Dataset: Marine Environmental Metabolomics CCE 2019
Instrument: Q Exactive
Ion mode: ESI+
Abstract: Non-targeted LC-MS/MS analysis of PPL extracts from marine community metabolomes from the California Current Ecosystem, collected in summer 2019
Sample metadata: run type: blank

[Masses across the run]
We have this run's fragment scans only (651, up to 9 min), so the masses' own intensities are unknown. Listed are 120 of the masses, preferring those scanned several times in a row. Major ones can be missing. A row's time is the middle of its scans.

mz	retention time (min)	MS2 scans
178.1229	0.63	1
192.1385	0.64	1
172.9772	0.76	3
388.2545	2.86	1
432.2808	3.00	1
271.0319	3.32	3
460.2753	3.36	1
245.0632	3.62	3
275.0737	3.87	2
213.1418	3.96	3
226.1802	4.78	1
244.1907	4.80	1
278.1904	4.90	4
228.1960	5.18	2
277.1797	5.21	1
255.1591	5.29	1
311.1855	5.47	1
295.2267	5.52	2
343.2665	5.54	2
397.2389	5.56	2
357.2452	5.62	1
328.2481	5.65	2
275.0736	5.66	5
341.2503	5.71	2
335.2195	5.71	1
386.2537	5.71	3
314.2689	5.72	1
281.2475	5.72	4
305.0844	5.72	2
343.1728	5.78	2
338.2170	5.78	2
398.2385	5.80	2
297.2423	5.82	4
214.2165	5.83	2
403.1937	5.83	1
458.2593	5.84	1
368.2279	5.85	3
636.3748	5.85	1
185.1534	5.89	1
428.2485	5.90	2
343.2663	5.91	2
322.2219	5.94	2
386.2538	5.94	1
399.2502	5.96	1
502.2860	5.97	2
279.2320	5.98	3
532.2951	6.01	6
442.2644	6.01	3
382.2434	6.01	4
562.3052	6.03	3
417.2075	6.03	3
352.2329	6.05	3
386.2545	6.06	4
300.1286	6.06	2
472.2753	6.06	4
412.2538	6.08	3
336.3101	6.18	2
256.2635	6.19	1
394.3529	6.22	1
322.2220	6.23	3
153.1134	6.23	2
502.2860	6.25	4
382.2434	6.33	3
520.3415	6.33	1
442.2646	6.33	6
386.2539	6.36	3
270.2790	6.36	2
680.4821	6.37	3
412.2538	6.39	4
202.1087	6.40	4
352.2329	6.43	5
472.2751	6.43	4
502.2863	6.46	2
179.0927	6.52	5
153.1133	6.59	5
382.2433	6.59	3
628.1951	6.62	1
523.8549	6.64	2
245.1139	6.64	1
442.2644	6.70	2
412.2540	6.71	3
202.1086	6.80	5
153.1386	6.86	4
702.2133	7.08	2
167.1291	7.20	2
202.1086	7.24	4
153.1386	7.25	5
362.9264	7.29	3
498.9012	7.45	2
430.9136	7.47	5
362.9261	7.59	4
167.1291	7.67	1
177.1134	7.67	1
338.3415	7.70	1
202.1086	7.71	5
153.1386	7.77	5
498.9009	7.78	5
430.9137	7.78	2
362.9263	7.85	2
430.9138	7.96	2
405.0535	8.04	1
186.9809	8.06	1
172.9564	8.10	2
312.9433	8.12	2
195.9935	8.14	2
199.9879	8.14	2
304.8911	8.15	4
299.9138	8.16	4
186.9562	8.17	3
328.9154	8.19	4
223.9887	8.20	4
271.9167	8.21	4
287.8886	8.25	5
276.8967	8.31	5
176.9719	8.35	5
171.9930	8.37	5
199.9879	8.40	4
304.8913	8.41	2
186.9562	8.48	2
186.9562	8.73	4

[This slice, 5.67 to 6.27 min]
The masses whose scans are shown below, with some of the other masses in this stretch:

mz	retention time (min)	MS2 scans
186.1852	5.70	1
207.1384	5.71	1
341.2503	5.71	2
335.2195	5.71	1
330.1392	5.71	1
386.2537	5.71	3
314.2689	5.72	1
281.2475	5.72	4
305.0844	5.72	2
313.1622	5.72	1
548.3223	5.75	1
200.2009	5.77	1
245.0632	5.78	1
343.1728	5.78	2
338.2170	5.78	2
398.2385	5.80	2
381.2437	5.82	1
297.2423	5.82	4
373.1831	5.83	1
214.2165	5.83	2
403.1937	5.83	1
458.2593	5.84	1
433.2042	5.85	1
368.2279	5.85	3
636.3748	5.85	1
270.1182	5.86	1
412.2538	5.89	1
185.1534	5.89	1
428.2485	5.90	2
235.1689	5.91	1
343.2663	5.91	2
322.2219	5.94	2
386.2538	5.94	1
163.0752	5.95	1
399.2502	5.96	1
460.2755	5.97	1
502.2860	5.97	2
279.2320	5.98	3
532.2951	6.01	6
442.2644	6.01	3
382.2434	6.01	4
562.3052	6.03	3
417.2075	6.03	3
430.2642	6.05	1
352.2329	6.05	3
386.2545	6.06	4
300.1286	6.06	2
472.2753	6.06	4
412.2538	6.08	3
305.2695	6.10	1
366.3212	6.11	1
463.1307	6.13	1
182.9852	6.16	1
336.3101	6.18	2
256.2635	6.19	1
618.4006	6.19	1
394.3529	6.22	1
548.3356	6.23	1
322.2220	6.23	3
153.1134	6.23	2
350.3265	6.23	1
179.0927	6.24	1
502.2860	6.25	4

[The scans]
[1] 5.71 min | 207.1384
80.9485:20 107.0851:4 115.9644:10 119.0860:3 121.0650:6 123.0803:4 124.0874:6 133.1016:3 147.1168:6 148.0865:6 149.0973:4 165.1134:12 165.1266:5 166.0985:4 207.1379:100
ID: Ion formula probably C13H19O2+. This spectrum alone may not be enough to confirm it.

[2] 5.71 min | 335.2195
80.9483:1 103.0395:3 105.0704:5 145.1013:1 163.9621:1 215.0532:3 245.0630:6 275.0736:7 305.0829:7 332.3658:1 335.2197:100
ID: Small ions: 105.0704 C8H9+, 103.0395 C4H7O3+. No confident formula. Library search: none.

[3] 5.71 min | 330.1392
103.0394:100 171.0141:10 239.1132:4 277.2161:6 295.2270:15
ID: C11H24NO10+; most likely C11H20O10 as [M+NH4]+. No structure assigned. This ion alone may not settle the call.
Annotated peaks:
103.0394 C4H7O3+

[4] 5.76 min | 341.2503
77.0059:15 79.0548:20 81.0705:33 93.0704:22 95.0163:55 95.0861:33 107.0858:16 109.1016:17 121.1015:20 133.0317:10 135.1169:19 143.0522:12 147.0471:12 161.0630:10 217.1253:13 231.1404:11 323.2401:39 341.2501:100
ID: Precursor loses H2O to 323.2401. Formula candidates: C20H37O2S+ 0.51. If C20H37O2S+: assigned ions: 323.2401 C20H35OS+, 217.1253 C11H21O2S+, 161.0630 C7H13O2S+, 147.0471 C6H11O2S+, 143.0522 C7H11OS+, 135.1169 C10H15+, 133.0317 C5H9O2S+, 121.1015 C9H13+, 109.1016 C8H13+, 107.0858 C8H11+, 95.0861 C7H11+, 95.0163 C2H7O2S+, 93.0704 C7H9+, 81.0705 C6H9+, 79.0548 C6H7+, 77.0059 C2H5OS+. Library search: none.

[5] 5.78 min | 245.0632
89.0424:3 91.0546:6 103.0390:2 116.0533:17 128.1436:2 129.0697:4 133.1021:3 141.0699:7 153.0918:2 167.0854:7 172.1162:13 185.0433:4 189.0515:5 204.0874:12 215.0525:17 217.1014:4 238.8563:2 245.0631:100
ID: Precursor loses CH2O to 215.0525, C2H4O2 to 185.0433. Small ions: 141.0699 C11H9+, 129.0697 C10H9+, 103.0390 C4H7O3+, 91.0546 C7H7+. Possible markers: 91.0546 (benzyl or tropylium). No confident formula. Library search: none.

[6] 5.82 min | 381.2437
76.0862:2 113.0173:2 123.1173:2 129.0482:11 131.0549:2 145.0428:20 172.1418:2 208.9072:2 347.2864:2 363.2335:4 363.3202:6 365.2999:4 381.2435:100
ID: Precursor loses H2O to 363.2335. Small ions: 123.1173 C9H15+. No confident formula. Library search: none.

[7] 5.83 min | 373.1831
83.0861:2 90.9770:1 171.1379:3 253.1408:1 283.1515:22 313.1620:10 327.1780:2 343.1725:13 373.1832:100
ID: C16H30NaO8+; most likely C16H30O8 as [M+Na]+. No structure assigned.
Annotated peaks:
83.0861 C6H11+
171.1379 C10H19O2+
283.1515 C13H24NaO5+ loss of C3H6O3
313.1620 C14H26NaO6+ loss of C2H4O2
327.1780 C15H28NaO6+ loss of CH2O2
343.1725 C15H28NaO7+ loss of CH2O
373.1832 C16H30NaO8+ (precursor)

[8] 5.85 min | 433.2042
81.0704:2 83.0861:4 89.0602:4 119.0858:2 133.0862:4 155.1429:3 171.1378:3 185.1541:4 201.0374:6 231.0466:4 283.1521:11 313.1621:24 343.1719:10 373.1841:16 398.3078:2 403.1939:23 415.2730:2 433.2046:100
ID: Precursor loses CH2O to 403.1939, C2H4O2 to 373.1841. Small ions: 133.0862 C6H13O3+, 119.0858 C9H11+, 89.0602 C4H9O2+, 83.0861 C6H11+, 81.0704 C6H9+. Possible markers: 133.0862 (polyethylene glycol unit), 89.0602 (polyethylene glycol unit). No confident formula. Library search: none.

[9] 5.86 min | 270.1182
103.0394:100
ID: Ion formula probably C9H20NO8+.
Possible structures for C9H16O8 [M+NH4]+ (probability):
acetyloxymethoxymethoxymethoxymethoxymethyl acetate, CC(=O)OCOCOCOCOCOC(C)=O (0.42)
none of these (0.58)
Annotated peaks:
103.0394 C4H7O3+

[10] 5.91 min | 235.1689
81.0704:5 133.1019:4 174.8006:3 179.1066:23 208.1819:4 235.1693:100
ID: C15H23O2+; most likely C15H22O2 as [M+H]+. No structure assigned.
Annotated peaks:
81.0704 C6H9+
133.1019 C10H13+
179.1066 C11H15O2+ loss of C4H8
235.1693 C15H23O2+ (precursor)

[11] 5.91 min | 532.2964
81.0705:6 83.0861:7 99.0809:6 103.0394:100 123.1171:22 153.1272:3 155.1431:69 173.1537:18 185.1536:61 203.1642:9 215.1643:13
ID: Formula candidates: C22H46NO13+ 0.54. Top candidate: [M+NH4]+ of C22H42O13. If C22H46NO13+: fragment formulas: 215.1643 C12H23O3+, 203.1642 C11H23O3+, 185.1536 C11H21O2+, 173.1537 C10H21O2+, 155.1431 C10H19O+, 123.1171 C9H15+, 103.0394 C4H7O3+, 99.0809 C6H11O+, 83.0861 C6H11+, 81.0705 C6H9+. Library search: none.

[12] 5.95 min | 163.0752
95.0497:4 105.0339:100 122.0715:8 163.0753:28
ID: C10H11O2+; most likely C10H10O2 as [M+H]+. No structure assigned.
Possible structures for C10H10O2 [M+H]+ (probability):
Benzoylacetone, CC(=O)CC(=O)c1ccccc1 (0.37)
Allyl benzoate, C=CCOC(=O)c1ccccc1 (0.22)
1-(7-methoxycyclohepta-1,3,4,6-tetraen-1-yl)ethanone, COC1=CC=C=CC=C1C(C)=O (0.11)
none of these (0.30)
Annotated peaks:
95.0497 C6H7O+ loss of C4H4O
105.0339 C7H5O+ loss of C3H6O
163.0753 C10H11O2+ (precursor)

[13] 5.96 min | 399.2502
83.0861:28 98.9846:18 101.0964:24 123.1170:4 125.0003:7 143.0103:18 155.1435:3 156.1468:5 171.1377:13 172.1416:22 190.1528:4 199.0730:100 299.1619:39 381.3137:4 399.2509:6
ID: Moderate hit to Tri(butoxyethyl)phosphate, CCCCOCCOP(=O)(OCCOCCCC)OCCOCCCC; C18H39O7P as [M+H]+. The formula is firmer than the structure. Belongs to Organic acids and derivatives > Organic phosphoric acids and derivatives.
Annotated peaks:
83.0861 C6H11+
98.9846 H4O4P+
101.0964 C6H13O+
125.0003 C2H6O4P+
143.0103 C2H8O5P+
199.0730 C6H16O5P+
299.1619 C12H28O6P+
399.2509 C18H40O7P+ (precursor)

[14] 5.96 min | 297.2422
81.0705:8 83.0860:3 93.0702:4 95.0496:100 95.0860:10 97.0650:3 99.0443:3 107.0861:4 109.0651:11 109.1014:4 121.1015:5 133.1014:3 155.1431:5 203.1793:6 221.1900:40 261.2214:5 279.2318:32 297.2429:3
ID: Composition C18H33O3+; not identified further.
Annotated peaks:
81.0705 C6H9+
95.0496 C6H7O+
95.0860 C7H11+
107.0861 C8H11+
109.0651 C7H9O+
109.1014 C8H13+
121.1015 C9H13+
155.1431 C10H19O+
203.1793 C15H23+
221.1900 C15H25O+ loss of C3H8O2
261.2214 C18H29O+ loss of 2 H2O
279.2318 C18H31O2+ loss of H2O
297.2429 C18H33O3+ (precursor)

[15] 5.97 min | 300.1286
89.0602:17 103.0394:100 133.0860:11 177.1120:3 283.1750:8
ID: Formula candidates: C10H22NO9+ 0.85. If C10H22NO9+: assigned product ions: 133.0860 C6H13O3+, 103.0394 C4H7O3+, 89.0602 C4H9O2+. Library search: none.

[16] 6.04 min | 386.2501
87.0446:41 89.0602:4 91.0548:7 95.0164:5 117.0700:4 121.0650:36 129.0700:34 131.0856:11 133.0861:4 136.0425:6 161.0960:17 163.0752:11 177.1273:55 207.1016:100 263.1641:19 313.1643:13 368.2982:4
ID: Small ions: 131.0856 C10H11+, 129.0700 C10H9+, 121.0650 C8H9O+, 91.0548 C7H7+, 87.0446 C4H7O2+. No confident formula. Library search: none.

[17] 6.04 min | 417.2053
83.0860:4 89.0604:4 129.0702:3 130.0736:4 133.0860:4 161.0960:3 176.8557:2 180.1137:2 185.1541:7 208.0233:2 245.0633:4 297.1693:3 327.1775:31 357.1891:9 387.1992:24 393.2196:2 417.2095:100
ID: Small ions: 133.0860 C6H13O3+, 129.0702 C10H9+, 89.0604 C4H9O2+, 83.0860 C6H11+. No confident formula. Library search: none.

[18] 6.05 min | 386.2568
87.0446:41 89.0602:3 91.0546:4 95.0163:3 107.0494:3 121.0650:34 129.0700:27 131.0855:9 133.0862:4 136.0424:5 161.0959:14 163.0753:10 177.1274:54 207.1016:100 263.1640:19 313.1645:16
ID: Small ions: 131.0855 C10H11+, 129.0700 C10H9+, 121.0650 C8H9O+, 87.0446 C4H7O2+. No confident formula. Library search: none.

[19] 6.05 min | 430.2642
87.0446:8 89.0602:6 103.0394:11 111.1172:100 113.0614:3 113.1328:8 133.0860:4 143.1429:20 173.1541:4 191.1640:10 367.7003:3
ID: Ion formula probably C18H40NO10+. This ion alone may not settle the call.
Annotated peaks:
87.0446 C4H7O2+
89.0602 C4H9O2+
103.0394 C4H7O3+
111.1172 C8H15+
113.1328 C8H17+
143.1429 C9H19O+
191.1640 C10H23O3+

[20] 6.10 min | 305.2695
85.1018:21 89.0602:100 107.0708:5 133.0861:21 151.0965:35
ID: [M+H]+ of C17H36O4; probably 2-[2-(2-undecoxyethoxy)ethoxy]ethanol, CCCCCCCCCCCOCCOCCOCCO or a near isomer. Class: Organooxygen compounds.
Annotated peaks:
85.1018 C6H13+
107.0708 C4H11O3+
151.0965 C6H15O4+

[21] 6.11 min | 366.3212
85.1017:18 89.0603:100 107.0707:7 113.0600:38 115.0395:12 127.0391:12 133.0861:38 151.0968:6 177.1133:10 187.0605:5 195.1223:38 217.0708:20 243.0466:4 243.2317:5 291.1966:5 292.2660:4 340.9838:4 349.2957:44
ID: C19H44NO5+; most likely C19H40O5 as [M+NH4]+. No structure assigned. Class: Organooxygen compounds.
Possible structures for C19H40O5 [M+NH4]+ (probability):
2-[2-[2-(2-undecoxyethoxy)ethoxy]ethoxy]ethanol, CCCCCCCCCCCOCCOCCOCCOCCO (0.49)
none of these (0.51)
Annotated peaks:
85.1017 C6H13+
107.0707 C4H11O3+
113.0600 C6H9O2+
115.0395 C5H7O3+
151.0968 C6H15O4+
195.1223 C8H19O5+
349.2957 C19H41O5+ loss of NH3

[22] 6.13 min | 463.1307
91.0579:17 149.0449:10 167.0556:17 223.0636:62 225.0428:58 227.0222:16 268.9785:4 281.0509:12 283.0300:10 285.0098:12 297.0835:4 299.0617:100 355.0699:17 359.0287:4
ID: Level 2: C23H25F3N2O5S | [M+H-2H2O]+ | CC1CN(c2ccc(OC(F)(F)F)cc2)CC(C)N1S(=O)(=O)c1cccc2c1CC(C(=O)O)C2.
Annotated peaks:
91.0579 C4H11S+
281.0509 C16H11NO2S+•
283.0300 C15H9NO3S+•
299.0617 C16H13NO3S+•
355.0699 C19H10F3N2O2+

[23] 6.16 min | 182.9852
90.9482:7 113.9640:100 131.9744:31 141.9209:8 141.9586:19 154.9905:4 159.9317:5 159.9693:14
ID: Likely inorganic or metal-containing ion.

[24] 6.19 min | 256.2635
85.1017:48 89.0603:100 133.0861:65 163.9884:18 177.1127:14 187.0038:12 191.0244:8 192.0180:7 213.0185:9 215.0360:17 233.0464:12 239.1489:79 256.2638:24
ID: Ion formula probably C16H34NO+. This spectrum alone may not be enough to confirm it. Much of the strong signal is not assigned to this ion.

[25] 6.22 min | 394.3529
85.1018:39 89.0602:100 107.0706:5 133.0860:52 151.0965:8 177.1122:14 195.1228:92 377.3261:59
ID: C21H48NO5+; most likely C21H44O5 as [M+NH4]+. No structure assigned. Class: Organooxygen compounds.
Possible structures for C21H44O5 [M+NH4]+ (probability):
2-[2-[2-(2-tridecoxyethoxy)ethoxy]ethoxy]ethanol, CCCCCCCCCCCCCOCCOCCOCCOCCO (0.13)
2-[2-[2-(2-tridecan-7-yloxyethoxy)ethoxy]ethoxy]ethanol, CCCCCCC(CCCCCC)OCCOCCOCCOCCO (0.06)
CCCCCCCCCCCC(C)OCCOCCOCCOCCO (in silico) (0.04)
none of these (0.77)
Annotated peaks:
85.1018 C6H13+
107.0706 C4H11O3+
151.0965 C6H15O4+
195.1228 C8H19O5+
377.3261 C21H45O5+ loss of NH3

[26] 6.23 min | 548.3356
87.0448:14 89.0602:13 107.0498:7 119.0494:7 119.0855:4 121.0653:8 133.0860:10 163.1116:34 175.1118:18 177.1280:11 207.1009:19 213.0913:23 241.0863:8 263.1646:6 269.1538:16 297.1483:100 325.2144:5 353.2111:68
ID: Small ions: 133.0860 C6H13O3+, 121.0653 C8H9O+, 107.0498 C7H7O+, 89.0602 C4H9O2+, 87.0448 C4H7O2+. Formula candidates: C27H51NO8P+ 0.46. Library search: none.

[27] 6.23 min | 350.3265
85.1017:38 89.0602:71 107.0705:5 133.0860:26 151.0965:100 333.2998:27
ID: [M+NH4]+ of C19H40O4; a weak lead is 2-[2-(2-tridecoxyethoxy)ethoxy]ethanol, CCCCCCCCCCCCCOCCOCCOCCO or something close to it. Class: Organooxygen compounds.
Annotated peaks:
85.1017 C6H13+
107.0705 C4H11O3+
151.0965 C6H15O4+
333.2998 C19H41O4+ loss of NH3

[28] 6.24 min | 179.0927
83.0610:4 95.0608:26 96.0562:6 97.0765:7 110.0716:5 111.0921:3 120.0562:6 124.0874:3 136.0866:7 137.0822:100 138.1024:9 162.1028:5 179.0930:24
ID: C8H11N4O+; most likely C8H10N4O as [M+H]+. No structure assigned.
Possible structures for C8H10N4O [M+H]+ (probability):
CC(=O)Nc1c(C#N)c(C)nn1C (in silico) (0.11)
none of these (0.89)
Annotated peaks:
83.0610 C4H7N2+ loss of C4H4N2O
95.0608 C5H7N2+ loss of C3H4N2O
96.0562 C4H6N3+ loss of C4H5NO
97.0765 C5H9N2+ loss of C3H2N2O
110.0716 C5H8N3+ loss of C3H3NO
120.0562 C6H6N3+ loss of C2H5NO
136.0866 C7H10N3+ loss of HNCO
137.0822 C6H9N4+ loss of C2H2O
179.0930 C8H11N4O+ (precursor)

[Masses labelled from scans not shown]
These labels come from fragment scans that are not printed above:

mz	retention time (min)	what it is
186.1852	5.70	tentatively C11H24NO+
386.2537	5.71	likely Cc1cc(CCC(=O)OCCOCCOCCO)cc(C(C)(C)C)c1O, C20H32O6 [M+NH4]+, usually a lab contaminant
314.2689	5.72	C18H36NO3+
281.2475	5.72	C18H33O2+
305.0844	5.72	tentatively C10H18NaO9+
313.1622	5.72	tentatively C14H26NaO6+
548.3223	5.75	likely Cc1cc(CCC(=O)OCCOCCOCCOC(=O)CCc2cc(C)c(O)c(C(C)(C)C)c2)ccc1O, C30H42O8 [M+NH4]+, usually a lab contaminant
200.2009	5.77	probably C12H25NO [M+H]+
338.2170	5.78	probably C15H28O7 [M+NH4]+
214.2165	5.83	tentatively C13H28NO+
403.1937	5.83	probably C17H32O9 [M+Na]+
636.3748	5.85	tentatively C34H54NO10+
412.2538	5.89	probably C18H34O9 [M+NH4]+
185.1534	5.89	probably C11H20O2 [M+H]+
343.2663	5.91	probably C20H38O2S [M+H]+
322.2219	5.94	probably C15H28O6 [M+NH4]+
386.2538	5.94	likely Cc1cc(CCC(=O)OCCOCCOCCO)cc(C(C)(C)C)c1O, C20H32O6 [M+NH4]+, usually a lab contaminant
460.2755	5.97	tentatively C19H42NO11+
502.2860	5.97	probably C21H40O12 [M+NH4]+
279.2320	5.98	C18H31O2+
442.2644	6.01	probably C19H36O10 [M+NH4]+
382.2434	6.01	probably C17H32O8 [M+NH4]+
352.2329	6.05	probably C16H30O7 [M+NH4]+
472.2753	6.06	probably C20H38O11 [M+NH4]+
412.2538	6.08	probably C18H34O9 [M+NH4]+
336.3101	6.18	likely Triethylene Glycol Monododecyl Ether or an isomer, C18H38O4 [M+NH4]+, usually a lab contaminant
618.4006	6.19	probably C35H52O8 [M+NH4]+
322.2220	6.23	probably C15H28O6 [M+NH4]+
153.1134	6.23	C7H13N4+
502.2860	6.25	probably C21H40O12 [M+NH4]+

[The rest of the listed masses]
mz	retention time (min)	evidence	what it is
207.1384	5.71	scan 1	tentatively C13H19O2+
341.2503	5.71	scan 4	unknown
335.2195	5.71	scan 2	unknown
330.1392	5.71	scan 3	probably C11H20O10 [M+NH4]+
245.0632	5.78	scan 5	unknown
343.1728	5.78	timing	probably [M+Na]+ of the molecule that gives 338.2170 (C15H28O7)
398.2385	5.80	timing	probably [M+NH4]+ of the molecule that gives 403.1937 (C17H32O9)
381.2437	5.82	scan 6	unknown
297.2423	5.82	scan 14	C18H33O3+
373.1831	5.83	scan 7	probably C16H30O8 [M+Na]+
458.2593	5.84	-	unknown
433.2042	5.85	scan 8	unknown
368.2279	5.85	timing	probably [M+NH4]+ of the molecule that gives 373.1831 (C16H30O8)
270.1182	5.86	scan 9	tentatively C9H20NO8+
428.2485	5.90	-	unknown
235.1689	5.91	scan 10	probably C15H22O2 [M+H]+
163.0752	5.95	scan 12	probably C10H10O2 [M+H]+
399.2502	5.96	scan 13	tentatively Tri(butoxyethyl)phosphate or an isomer, C18H39O7P [M+H]+, usually a lab contaminant
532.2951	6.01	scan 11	unknown
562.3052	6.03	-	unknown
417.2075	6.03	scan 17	unknown
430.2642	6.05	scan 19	tentatively C18H40NO10+
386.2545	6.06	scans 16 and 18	unknown
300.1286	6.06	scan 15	unknown
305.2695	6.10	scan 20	likely 2-[2-(2-undecoxyethoxy)ethoxy]ethanol or an isomer, C17H36O4 [M+H]+, usually a lab contaminant
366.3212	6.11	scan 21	probably C19H40O5 [M+NH4]+
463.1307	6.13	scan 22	putatively CC1CN(c2ccc(OC(F)(F)F)cc2)CC(C)N1S(=O)(=O)c1cccc2c1CC(C(=O)O)C2, C23H25F3N2O5S [M+H-2H2O]+
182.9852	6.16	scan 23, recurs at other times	probably an inorganic or metal-containing ion (perhaps background, or a peak's tail)
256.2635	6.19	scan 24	tentatively C16H34NO+ (the spectrum may be mixed)
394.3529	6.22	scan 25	probably C21H44O5 [M+NH4]+
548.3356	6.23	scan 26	unknown
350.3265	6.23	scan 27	tentatively 2-[2-(2-tridecoxyethoxy)ethoxy]ethanol or an isomer, C19H40O4 [M+NH4]+, usually a lab contaminant
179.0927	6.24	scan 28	probably C8H10N4O [M+H]+

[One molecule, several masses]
- At 5.78 min, 2 masses probably come from one molecule, C15H28O7: 338.2170 [M+NH4]+ and 343.1728 [M+Na]+.
- At 5.83 min, 2 masses probably come from one molecule, C16H30O8: 373.1831 [M+Na]+ and 368.2279 [M+NH4]+.
- At 5.83 min, 2 masses probably come from one molecule, C17H32O9: 403.1937 [M+Na]+ and 398.2385 [M+NH4]+.